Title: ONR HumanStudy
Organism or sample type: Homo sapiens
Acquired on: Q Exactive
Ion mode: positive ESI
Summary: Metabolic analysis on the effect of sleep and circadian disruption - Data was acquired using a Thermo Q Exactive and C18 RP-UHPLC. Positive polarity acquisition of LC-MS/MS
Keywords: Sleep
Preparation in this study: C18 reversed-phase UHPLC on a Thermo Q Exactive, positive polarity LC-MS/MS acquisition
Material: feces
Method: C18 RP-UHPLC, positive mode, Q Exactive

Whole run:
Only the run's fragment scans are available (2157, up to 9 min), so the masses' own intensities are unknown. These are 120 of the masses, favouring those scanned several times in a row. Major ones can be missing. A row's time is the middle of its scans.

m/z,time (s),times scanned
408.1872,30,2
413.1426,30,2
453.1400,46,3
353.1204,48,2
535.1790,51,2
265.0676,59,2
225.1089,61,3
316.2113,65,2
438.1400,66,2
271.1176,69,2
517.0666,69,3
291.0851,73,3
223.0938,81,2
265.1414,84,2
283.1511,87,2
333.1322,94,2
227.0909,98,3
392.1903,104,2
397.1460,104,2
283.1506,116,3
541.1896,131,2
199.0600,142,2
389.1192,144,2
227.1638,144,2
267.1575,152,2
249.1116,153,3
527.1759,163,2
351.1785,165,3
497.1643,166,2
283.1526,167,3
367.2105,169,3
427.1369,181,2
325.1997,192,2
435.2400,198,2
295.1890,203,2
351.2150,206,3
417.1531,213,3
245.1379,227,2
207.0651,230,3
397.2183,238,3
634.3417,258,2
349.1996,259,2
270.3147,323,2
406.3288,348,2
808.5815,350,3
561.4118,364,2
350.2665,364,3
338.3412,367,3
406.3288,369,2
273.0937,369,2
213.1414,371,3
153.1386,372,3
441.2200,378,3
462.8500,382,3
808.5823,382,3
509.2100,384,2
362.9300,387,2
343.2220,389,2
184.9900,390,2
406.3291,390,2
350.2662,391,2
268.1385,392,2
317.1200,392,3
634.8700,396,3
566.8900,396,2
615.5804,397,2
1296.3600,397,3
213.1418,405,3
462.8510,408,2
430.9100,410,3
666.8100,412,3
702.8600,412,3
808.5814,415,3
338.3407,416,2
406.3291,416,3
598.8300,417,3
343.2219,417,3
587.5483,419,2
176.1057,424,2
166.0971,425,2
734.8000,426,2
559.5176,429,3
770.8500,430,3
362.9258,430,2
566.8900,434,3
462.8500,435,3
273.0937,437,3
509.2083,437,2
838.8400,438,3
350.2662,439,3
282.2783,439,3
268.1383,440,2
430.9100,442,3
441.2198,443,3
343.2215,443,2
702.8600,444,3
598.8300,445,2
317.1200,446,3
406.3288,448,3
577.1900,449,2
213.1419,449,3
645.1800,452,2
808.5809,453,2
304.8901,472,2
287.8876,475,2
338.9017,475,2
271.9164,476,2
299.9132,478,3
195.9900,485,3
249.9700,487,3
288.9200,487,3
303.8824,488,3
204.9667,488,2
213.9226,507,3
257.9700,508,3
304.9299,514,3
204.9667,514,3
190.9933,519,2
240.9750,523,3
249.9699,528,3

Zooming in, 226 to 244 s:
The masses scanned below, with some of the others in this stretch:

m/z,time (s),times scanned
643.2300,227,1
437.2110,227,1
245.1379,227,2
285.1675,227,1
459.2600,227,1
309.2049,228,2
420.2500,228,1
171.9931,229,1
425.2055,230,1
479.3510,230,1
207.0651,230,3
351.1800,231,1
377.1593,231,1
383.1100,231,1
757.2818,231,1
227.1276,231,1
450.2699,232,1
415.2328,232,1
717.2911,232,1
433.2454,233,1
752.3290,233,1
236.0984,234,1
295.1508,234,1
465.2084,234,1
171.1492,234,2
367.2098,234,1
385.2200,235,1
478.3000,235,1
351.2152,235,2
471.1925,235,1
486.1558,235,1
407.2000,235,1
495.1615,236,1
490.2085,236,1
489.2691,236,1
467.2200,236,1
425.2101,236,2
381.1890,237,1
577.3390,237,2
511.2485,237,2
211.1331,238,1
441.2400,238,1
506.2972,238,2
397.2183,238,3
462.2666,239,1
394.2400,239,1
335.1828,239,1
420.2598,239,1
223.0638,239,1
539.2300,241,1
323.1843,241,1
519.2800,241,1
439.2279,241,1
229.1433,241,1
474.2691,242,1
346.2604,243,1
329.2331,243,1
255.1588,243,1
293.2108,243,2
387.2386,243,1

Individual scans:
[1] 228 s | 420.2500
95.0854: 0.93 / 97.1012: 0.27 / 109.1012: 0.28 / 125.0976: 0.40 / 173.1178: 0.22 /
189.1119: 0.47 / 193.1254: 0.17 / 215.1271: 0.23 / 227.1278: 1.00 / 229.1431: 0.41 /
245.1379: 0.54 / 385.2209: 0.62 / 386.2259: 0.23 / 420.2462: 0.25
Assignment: Low-mass fragments fit 109.1012 C8H13+, 97.1012 C7H13+, 95.0854 C7H11+. No confident formula. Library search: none.

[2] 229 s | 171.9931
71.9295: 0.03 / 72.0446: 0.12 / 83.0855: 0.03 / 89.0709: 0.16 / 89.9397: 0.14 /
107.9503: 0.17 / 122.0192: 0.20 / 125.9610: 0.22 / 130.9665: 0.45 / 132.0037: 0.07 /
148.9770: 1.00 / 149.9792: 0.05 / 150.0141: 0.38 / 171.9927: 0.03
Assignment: Likely inorganic or metal-containing ion.

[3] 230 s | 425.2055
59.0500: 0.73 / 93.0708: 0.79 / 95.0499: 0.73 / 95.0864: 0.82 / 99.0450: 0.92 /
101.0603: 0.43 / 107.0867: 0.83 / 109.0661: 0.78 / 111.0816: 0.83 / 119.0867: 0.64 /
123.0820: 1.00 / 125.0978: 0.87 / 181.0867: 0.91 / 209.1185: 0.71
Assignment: Low-mass fragments fit 111.0816 C7H11O+, 109.0661 C7H9O+, 107.0867 C8H11+, 99.0450 C5H7O2+, 95.0864 C7H11+, 93.0708 C7H9+, 59.0500 C3H7O+. No confident formula. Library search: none.

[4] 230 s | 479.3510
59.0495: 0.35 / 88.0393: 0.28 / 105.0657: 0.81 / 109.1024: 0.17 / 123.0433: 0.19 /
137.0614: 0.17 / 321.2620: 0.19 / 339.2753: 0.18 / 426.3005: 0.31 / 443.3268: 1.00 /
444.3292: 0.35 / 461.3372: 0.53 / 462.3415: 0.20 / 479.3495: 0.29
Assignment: Likely formula C27H46N2O5 ([M+H]+, ion C27H47N2O5+). Class: Steroids and steroid derivatives.
Peaks: 59.0495 C3H7O+; 88.0393 C3H6NO2+; 105.0657 C3H9N2O2+; 109.1024 C8H13+; 123.0433 C7H7O2+; 321.2620 C17H37O5+; 426.3005 C27H40NO3+ loss of 2 H2O + NH3; 443.3268 C27H43N2O3+ loss of 2 H2O; 461.3372 C27H45N2O4+ loss of H2O; 479.3495 C27H47N2O5+ precursor

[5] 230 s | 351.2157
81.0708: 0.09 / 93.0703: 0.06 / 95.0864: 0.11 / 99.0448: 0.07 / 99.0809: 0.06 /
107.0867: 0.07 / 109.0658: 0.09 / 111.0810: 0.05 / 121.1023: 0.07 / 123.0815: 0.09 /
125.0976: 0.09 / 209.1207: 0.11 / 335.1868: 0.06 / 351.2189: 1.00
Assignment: Best ion formula, uncertain: C20H31O5+.
Peaks: 81.0708 C6H9+; 93.0703 C7H9+; 95.0864 C7H11+; 99.0448 C5H7O2+; 99.0809 C6H11O+; 107.0867 C8H11+; 109.0658 C7H9O+; 111.0810 C7H11O+; 121.1023 C9H13+; 123.0815 C8H11O+; 335.1868 C19H27O5+ loss of CH4; 351.2189 C20H31O5+ precursor

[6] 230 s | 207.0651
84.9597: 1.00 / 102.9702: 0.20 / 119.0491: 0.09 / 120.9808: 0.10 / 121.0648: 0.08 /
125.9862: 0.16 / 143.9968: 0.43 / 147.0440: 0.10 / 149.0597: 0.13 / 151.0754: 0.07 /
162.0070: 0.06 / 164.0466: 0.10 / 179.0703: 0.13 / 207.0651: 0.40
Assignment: Best ion formula, uncertain: C11H11O4+. Much of the strong signal is not assigned to this ion.

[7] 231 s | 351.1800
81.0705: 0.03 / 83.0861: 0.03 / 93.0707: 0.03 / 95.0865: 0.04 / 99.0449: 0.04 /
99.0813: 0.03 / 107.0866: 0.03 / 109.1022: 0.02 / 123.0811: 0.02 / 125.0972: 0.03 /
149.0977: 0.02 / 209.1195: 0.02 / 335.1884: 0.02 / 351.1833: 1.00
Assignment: Low-mass fragments fit 125.0972 C8H13O+, 109.1022 C8H13+, 107.0866 C8H11+, 99.0813 C6H11O+, 99.0449 C5H7O2+, 95.0865 C7H11+, 93.0707 C7H9+, 83.0861 C6H11+, 81.0705 C6H9+. No confident formula. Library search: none.

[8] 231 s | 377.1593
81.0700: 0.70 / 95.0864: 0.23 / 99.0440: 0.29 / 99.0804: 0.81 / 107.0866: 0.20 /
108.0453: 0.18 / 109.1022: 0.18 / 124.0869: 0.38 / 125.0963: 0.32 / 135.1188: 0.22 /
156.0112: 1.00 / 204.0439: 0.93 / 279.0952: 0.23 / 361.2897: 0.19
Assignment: Best ion formula, uncertain: C20H25O7+. This ion alone may not settle the call.
Peaks: 81.0700 C6H9+; 95.0864 C7H11+; 99.0440 C5H7O2+; 99.0804 C6H11O+; 107.0866 C8H11+; 109.1022 C8H13+; 125.0963 C8H13O+

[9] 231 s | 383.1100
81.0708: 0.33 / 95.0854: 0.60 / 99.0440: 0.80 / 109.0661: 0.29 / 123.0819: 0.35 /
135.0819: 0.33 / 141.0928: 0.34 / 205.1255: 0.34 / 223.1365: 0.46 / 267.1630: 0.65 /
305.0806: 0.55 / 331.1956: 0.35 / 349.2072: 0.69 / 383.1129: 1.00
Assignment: Low-mass fragments fit 109.0661 C7H9O+, 95.0854 C7H11+, 81.0708 C6H9+. No confident formula. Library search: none.

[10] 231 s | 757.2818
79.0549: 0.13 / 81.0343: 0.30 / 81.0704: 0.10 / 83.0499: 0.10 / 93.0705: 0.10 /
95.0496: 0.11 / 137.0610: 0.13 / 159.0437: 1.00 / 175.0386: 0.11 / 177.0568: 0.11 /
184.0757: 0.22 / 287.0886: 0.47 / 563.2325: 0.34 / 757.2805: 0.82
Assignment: Low-mass fragments fit 93.0705 C7H9+, 81.0704 C6H9+, 81.0343 C5H5O+, 79.0549 C6H7+. No confident formula. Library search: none.

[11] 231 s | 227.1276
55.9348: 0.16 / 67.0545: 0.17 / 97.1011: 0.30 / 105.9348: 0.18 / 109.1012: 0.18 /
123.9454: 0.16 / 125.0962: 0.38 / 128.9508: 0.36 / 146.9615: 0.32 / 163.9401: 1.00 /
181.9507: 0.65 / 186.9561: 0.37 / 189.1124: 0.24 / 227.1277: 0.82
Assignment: Likely inorganic or metal-containing ion. Possibly formed in the source.

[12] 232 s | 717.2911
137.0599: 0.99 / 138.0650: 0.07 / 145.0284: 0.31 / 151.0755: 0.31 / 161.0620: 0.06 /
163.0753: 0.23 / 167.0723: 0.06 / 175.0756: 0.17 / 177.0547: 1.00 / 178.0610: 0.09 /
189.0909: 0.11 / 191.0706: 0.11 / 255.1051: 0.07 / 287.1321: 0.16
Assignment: Likely formula C40H44O12 ([M+H]+, ion C40H45O12+).
Peaks: 137.0599 C8H9O2+; 145.0284 C9H5O2+; 151.0755 C9H11O2+; 163.0753 C10H11O2+; 175.0756 C11H11O2+; 177.0547 C10H9O3+; 189.0909 C12H13O2+; 191.0706 C11H11O3+; 255.1051 C9H19O8+; 287.1321 C10H23O9+

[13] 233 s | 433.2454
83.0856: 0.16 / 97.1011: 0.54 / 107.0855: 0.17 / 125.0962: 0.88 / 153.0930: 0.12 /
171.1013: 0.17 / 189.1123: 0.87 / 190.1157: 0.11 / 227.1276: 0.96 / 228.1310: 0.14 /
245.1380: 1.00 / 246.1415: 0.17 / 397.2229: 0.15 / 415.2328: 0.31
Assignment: Reads as magnesium adduct ion (MgC18H39N3O5S+).

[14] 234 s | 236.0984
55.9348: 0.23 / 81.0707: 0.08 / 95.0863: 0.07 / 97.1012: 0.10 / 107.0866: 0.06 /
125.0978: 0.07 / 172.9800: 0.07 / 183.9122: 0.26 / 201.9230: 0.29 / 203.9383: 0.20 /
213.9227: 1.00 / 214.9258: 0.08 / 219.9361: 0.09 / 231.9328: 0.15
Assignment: No confident formula. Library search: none.

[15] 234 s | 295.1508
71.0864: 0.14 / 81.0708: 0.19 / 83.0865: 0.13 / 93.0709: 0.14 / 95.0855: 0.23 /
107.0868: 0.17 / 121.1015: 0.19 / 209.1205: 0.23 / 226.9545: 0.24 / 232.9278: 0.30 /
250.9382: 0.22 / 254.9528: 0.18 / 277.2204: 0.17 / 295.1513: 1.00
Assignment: Best ion formula, uncertain: C14H24NaO5+. This scan alone may not settle the call.
Peaks: 71.0864 C5H11+; 81.0708 C6H9+; 83.0865 C6H11+; 93.0709 C7H9+; 95.0855 C7H11+; 107.0868 C8H11+; 121.1015 C9H13+; 295.1513 C14H24NaO5+ precursor

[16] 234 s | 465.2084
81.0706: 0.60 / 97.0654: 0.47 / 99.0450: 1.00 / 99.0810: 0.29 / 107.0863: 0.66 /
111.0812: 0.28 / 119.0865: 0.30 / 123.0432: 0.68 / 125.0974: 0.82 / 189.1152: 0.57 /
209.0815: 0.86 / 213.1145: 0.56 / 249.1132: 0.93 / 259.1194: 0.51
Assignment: Low-mass fragments fit 125.0974 C8H13O+, 119.0865 C9H11+, 107.0863 C8H11+, 99.0450 C5H7O2+, 81.0706 C6H9+. No confident formula. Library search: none.

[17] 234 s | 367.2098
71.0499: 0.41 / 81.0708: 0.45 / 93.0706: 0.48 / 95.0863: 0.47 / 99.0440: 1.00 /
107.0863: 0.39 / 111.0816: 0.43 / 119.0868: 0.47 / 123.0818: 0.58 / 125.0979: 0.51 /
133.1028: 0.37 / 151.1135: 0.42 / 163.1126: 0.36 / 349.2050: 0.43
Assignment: Low-mass fragments fit 163.1126 C11H15O+, 123.0818 C8H11O+, 111.0816 C7H11O+, 107.0863 C8H11+, 95.0863 C7H11+, 93.0706 C7H9+, 81.0708 C6H9+. No confident formula. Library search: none.

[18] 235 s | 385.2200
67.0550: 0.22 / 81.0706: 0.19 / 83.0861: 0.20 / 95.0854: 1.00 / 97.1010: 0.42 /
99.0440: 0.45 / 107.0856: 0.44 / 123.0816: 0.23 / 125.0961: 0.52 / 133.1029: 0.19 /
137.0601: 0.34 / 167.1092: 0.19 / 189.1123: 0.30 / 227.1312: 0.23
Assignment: Best ion formula, uncertain: C20H33O7+. This ion alone may not settle the call.
Peaks: 67.0550 C5H7+; 81.0706 C6H9+; 83.0861 C6H11+; 95.0854 C7H11+; 97.1010 C7H13+; 99.0440 C5H7O2+; 107.0856 C8H11+; 123.0816 C8H11O+; 125.0961 C8H13O+; 137.0601 C8H9O2+; 189.1123 C9H17O4+

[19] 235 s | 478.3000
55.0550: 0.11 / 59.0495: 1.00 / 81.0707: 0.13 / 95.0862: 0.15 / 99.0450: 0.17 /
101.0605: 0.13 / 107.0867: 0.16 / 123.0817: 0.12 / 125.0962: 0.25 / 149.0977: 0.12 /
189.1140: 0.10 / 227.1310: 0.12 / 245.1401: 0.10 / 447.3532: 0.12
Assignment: Likely formula C23H40O9 ([M+NH4]+, ion C23H44NO9+).
Peaks: 55.0550 C4H7+; 59.0495 C3H7O+; 81.0707 C6H9+; 95.0862 C7H11+; 99.0450 C5H7O2+; 101.0605 C5H9O2+; 107.0867 C8H11+; 123.0817 C8H11O+; 125.0962 C8H13O+; 245.1401 C12H21O5+

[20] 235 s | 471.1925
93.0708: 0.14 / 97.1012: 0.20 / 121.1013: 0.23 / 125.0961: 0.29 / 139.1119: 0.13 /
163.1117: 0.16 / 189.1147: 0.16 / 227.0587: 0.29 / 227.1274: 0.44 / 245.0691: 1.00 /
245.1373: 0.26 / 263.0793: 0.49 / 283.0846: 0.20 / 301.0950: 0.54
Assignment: Low-mass fragments fit 121.1013 C9H13+, 97.1012 C7H13+, 93.0708 C7H9+. No confident formula. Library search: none.

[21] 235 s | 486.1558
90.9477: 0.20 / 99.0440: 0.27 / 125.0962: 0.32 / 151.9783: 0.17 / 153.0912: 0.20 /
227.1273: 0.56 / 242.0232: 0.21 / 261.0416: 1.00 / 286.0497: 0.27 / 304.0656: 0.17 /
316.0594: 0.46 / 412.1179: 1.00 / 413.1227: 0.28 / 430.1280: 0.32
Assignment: Tentative formulas, best first: C25H28NO7S+ 0.12. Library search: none.

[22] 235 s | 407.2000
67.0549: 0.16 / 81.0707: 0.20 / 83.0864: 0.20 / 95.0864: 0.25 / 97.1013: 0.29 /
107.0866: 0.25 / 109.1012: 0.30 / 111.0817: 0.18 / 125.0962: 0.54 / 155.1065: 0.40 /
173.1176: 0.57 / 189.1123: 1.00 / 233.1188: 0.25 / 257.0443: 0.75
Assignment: Best ion formula, uncertain: C20H32NaO7+. This ion alone may not settle the call.
Peaks: 67.0549 C5H7+; 81.0707 C6H9+; 83.0864 C6H11+; 95.0864 C7H11+; 97.1013 C7H13+; 107.0866 C8H11+; 109.1012 C8H13+; 111.0817 C7H11O+; 125.0962 C8H13O+; 155.1065 C9H15O2+; 173.1176 C9H17O3+; 189.1123 C9H17O4+; 233.1188 C14H17O3+

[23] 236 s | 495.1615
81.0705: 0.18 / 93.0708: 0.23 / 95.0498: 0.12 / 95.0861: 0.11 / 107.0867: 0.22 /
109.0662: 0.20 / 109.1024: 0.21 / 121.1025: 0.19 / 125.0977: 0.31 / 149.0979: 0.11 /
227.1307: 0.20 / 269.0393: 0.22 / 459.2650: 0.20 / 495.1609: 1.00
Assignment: Low-mass fragments fit 121.1025 C9H13+, 109.1024 C8H13+, 109.0662 C7H9O+, 107.0867 C8H11+, 95.0861 C7H11+, 93.0708 C7H9+, 81.0705 C6H9+. No confident formula. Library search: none.

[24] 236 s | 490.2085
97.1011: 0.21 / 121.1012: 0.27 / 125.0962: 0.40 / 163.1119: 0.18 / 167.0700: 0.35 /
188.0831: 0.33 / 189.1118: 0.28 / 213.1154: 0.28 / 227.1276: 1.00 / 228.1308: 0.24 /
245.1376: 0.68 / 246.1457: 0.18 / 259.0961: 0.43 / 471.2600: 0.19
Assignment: Best ion formula, uncertain: C25H32NO9+. This scan alone may not settle the call.
Peaks: 97.1011 C7H13+; 121.1012 C9H13+; 125.0962 C8H13O+; 163.1119 C11H15O+; 167.0700 C9H11O3+; 189.1118 C9H17O4+; 227.1276 C12H19O4+; 245.1376 C12H21O5+; 259.0961 C15H15O4+

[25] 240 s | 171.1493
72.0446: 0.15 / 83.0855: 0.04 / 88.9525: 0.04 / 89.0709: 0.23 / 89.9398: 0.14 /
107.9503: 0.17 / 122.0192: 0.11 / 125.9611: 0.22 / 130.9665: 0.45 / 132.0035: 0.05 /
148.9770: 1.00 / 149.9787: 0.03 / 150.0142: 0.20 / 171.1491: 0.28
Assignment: Best ion formula, uncertain: C9H19N2O+. Much of the strong signal is not assigned to this ion.

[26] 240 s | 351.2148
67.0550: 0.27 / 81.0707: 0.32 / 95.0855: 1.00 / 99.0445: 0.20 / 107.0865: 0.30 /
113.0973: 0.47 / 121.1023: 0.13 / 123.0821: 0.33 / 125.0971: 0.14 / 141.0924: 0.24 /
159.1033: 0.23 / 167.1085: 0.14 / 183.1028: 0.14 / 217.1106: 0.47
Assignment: Low-mass fragments fit 141.0924 C8H13O2+, 125.0971 C8H13O+, 121.1023 C9H13+, 113.0973 C7H13O+, 107.0865 C8H11+, 95.0855 C7H11+, 81.0707 C6H9+, 67.0550 C5H7+. No confident formula. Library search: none.

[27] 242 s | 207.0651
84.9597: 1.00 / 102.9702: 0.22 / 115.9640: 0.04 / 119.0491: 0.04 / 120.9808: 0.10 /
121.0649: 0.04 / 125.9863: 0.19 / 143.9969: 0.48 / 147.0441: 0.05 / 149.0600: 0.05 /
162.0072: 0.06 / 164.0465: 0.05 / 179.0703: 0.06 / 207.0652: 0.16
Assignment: Best ion formula, uncertain: C11H11O4+. Much of the strong signal is not assigned to this ion.

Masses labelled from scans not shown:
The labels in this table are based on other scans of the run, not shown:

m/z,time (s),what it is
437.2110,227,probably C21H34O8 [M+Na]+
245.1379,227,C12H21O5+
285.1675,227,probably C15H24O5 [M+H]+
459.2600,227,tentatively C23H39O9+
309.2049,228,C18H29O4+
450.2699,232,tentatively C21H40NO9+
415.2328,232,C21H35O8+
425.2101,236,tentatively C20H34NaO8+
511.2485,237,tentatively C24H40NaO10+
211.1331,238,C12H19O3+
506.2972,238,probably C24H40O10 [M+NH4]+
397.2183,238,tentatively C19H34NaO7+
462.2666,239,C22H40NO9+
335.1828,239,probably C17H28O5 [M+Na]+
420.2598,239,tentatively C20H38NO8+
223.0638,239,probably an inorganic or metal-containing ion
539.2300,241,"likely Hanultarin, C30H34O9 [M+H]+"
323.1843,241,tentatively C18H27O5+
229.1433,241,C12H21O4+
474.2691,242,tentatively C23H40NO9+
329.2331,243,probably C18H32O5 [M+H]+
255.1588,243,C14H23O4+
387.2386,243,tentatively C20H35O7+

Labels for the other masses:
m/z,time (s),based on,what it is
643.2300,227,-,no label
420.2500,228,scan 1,no label
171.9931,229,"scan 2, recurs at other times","probably an inorganic or metal-containing ion (perhaps background, or a peak's tail)"
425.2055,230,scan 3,no label
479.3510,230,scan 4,probably C27H46N2O5 [M+H]+
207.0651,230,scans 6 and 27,tentatively C11H11O4+ (the spectrum may be mixed)
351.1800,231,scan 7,no label
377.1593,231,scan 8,tentatively C20H25O7+
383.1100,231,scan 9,no label
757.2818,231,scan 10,no label
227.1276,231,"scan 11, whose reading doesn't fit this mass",no label
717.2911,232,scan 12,probably C40H44O12 [M+H]+
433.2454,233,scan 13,probably a magnesium adduct ion
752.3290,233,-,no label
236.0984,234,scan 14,no label
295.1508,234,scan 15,tentatively C14H24NaO5+
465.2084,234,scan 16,no label
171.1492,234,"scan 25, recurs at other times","tentatively C9H19N2O+ (the spectrum may be mixed) (perhaps background, or a peak's tail)"
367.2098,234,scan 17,no label
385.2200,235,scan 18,tentatively C20H33O7+
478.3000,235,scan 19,probably C23H40O9 [M+NH4]+
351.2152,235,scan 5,tentatively C20H31O5+
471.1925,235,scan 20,no label
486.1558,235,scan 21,no label
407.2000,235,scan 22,tentatively C20H32NaO7+
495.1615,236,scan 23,no label
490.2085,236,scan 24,tentatively C25H32NO9+
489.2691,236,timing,probably [M+H]+ of the molecule that gives 506.2972 (C24H40O10)
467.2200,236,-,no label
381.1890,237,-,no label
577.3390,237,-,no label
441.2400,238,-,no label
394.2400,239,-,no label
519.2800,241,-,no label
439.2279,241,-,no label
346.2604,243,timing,probably [M+NH4]+ of the molecule that gives 329.2331 (C18H32O5)
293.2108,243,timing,probably [M+H-2H2O]+ of the molecule that gives 329.2331 (C18H32O5)

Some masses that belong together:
- At 238 s, 2 masses probably come from one molecule, C24H40O10: 506.2972 [M+NH4]+ and 489.2691 [M+H]+.
- At 243 s, 3 masses probably come from one molecule, C18H32O5: 329.2331 [M+H]+, 346.2604 [M+NH4]+ and 293.2108 [M+H-2H2O]+.